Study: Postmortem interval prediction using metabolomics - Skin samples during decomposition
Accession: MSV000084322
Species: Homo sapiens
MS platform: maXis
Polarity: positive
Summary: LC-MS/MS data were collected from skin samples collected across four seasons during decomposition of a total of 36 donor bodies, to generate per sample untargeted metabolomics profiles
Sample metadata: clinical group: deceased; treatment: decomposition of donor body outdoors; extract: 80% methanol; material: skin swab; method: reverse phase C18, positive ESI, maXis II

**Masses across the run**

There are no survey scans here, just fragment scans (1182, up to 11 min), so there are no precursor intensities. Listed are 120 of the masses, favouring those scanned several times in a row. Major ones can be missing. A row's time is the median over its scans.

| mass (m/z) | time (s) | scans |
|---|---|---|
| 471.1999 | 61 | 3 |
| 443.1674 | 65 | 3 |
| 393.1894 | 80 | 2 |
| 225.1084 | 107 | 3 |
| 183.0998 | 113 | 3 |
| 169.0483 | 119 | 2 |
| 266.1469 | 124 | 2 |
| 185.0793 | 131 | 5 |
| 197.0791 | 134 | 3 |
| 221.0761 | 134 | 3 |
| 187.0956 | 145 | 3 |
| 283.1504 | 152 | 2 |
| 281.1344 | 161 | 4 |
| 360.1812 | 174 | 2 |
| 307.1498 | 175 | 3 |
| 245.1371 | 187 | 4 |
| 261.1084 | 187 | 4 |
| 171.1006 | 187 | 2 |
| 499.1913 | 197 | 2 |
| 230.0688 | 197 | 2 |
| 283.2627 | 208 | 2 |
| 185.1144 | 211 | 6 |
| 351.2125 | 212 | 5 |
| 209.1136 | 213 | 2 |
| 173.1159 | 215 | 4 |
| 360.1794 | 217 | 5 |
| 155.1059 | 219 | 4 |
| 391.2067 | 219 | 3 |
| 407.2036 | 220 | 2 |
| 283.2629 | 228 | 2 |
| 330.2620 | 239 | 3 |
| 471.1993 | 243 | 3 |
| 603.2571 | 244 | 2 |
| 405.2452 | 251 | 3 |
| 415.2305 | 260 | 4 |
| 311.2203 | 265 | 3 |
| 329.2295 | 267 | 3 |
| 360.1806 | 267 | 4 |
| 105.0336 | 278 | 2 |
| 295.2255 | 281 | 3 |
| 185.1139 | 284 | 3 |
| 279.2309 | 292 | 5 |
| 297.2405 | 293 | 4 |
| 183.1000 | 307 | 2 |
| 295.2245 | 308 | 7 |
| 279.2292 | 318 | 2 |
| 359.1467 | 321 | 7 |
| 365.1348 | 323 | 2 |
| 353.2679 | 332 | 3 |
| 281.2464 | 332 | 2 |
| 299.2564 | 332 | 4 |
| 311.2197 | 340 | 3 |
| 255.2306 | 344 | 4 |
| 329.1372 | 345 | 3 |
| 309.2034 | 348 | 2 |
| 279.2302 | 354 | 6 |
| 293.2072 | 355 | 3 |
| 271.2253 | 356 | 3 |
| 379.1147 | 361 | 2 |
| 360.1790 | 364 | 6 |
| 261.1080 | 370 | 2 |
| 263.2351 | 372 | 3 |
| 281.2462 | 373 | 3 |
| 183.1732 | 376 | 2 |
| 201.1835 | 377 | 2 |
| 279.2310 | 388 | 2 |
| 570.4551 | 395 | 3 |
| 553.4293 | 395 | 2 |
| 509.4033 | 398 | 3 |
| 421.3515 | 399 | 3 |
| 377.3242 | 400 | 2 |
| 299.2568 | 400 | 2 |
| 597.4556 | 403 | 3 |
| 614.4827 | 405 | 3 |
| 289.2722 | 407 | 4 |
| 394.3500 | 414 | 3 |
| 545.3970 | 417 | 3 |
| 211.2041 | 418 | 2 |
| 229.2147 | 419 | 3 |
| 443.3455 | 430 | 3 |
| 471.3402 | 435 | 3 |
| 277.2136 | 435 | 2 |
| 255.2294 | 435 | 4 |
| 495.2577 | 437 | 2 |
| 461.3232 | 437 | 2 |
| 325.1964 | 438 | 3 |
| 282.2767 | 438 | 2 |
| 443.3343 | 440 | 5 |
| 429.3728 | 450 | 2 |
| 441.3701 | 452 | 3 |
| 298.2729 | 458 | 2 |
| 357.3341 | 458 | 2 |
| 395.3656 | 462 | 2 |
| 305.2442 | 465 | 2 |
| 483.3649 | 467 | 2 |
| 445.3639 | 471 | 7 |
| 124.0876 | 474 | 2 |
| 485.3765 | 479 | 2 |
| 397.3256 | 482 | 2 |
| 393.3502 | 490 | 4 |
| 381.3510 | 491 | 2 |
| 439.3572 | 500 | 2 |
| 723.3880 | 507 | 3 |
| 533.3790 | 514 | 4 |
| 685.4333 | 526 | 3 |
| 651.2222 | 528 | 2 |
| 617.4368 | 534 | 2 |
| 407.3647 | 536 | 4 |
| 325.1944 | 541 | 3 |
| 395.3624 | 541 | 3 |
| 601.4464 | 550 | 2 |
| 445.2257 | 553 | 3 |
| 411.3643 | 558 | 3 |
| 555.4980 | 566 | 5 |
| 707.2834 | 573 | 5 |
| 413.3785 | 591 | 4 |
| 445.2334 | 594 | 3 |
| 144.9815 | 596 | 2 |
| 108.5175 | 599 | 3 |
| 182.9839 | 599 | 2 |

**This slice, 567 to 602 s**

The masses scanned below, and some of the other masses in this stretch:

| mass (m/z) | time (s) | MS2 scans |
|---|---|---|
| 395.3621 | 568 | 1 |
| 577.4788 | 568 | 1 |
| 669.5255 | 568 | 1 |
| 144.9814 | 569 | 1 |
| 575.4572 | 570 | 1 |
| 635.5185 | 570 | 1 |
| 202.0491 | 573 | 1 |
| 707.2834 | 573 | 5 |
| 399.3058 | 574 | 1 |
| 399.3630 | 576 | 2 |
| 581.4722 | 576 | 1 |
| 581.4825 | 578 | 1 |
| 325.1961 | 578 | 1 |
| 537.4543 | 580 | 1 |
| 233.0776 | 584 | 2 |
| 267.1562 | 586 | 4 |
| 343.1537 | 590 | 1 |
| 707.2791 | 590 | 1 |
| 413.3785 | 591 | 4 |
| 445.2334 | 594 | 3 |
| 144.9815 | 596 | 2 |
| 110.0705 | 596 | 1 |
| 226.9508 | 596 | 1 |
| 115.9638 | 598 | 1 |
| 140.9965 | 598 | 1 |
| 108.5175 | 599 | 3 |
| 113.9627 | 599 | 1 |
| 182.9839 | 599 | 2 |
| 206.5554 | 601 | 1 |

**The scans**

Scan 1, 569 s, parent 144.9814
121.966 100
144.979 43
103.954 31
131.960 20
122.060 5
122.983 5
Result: Ion formula probably C5H2N2NaS+. A better scan would help confirm this. Some main peaks are unassigned, so the spectrum may be mixed.

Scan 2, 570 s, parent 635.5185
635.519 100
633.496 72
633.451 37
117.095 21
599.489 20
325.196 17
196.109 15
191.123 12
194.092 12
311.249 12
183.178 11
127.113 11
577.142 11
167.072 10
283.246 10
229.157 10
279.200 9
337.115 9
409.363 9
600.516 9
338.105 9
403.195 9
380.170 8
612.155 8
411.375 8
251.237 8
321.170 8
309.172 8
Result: Ion formula probably C39H71O6+. A better scan would help confirm this.

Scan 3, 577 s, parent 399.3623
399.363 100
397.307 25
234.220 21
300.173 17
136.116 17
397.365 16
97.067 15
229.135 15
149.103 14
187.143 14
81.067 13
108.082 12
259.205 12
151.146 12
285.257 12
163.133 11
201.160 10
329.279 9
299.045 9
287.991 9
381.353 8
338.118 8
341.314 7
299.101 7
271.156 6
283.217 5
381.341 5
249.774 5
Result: Losses from the precursor: H2O to 381.353. Fragments with one fitting formula: 163.133 C8H19O3+, 108.082 C7H10N+.

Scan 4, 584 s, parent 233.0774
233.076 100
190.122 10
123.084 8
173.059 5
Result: Losses from the precursor: C2H4O2 to 173.059. Ion formula probably C11H14NaO4+.

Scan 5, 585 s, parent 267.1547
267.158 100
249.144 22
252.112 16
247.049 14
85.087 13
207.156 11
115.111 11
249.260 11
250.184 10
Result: Losses from the precursor: H2O to 249.144. Composition C13H24NaO4+; not identified further. A better scan would help confirm this.

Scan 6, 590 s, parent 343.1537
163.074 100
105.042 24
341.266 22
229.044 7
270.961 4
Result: Likely Di(propylene glycol) dibenzoate, CC(COCC(C)OC(=O)c1ccccc1)OC(=O)c1ccccc1 (C20H22O5, [M+H]+). A better scan would help confirm this. Estimated probability 0.77.
Possible structures for C20H22O5 [M+H]+ (probability):
  Di(propylene glycol) dibenzoate, CC(COCC(C)OC(=O)c1ccccc1)OC(=O)c1ccccc1 (77%)
  2-(2-benzoyloxypropoxy)propyl benzoate, CC(COC(=O)c1ccccc1)OCC(C)OC(=O)c1ccccc1 (6%)
  not listed (17%)

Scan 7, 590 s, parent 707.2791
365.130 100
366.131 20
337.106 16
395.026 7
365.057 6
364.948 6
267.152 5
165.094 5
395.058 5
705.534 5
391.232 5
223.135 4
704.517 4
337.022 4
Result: Ion formula probably C40H44NaO10+. Another ion of the same compound would help confirm this. Estimated probability 0.75.

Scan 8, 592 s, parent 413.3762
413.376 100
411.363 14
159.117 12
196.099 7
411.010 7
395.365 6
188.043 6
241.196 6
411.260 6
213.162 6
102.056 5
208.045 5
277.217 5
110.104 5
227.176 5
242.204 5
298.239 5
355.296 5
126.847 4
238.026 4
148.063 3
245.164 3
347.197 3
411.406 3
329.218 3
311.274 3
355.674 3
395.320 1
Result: Losses from the precursor: H2O to 395.365. Assigned product ions: 395.365 C29H47+, 159.117 C12H15+. Ion formula probably C29H49O+.

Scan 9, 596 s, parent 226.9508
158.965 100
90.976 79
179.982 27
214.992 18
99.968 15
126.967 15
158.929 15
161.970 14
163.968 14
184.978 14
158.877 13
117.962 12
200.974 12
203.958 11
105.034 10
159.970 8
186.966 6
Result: Reads as salt cluster ion. A better scan would help confirm this. Estimated probability 0.95.

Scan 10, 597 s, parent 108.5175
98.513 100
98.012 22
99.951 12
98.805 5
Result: Reads as inorganic or metal-containing ion. A better scan would help confirm this. Estimated probability 0.78.

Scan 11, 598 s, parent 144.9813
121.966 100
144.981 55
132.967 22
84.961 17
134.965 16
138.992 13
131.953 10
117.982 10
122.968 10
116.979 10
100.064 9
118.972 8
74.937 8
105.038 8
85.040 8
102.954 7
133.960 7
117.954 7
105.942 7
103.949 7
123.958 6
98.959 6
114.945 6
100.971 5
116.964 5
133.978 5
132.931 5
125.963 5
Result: Losses from the precursor: C2H4O2 to 84.961.

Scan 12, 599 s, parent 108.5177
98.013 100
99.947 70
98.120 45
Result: Reads as inorganic or metal-containing ion. A better scan would help confirm this. Estimated probability 0.78.

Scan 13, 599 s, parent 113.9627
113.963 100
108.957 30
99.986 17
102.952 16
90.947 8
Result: Likely iron adduct ion: FeC2H4NO+. A better scan would help confirm this. Estimated probability 0.93.

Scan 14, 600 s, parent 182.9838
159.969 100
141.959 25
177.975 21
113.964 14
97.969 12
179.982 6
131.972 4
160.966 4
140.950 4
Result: Reads as inorganic or metal-containing ion. Estimated probability 0.80.

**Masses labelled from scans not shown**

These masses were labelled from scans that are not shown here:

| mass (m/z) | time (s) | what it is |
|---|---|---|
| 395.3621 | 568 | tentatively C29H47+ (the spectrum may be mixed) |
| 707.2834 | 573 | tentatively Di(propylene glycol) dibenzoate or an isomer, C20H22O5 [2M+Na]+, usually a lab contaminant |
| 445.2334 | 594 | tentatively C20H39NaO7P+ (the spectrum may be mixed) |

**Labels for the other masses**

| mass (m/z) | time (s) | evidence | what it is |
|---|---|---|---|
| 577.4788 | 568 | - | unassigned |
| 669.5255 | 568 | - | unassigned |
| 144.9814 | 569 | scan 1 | tentatively C5H2N2NaS+ (the spectrum may be mixed) |
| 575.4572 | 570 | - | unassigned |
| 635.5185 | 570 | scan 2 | tentatively C39H71O6+ |
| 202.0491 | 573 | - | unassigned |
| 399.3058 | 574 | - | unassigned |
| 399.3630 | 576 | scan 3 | unassigned |
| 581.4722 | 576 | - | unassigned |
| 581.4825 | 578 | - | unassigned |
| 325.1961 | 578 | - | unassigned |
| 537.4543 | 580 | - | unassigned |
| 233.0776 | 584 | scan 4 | tentatively C11H14NaO4+ |
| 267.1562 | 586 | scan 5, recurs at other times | probably C13H24NaO4+ (perhaps background, or a peak's tail) |
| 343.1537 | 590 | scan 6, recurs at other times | likely Di(propylene glycol) dibenzoate, C20H22O5 [M+H]+, usually a lab contaminant (perhaps background, or a peak's tail) |
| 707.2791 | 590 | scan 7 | tentatively C40H44NaO10+ |
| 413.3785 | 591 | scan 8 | tentatively C29H49O+ |
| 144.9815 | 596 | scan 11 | unassigned |
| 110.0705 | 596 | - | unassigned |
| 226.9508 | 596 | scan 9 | probably a salt cluster ion |
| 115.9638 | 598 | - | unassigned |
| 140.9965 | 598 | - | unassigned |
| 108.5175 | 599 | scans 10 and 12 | probably an inorganic or metal-containing ion |
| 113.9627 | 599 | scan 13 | probably an iron adduct ion |
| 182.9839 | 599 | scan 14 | probably an inorganic or metal-containing ion |
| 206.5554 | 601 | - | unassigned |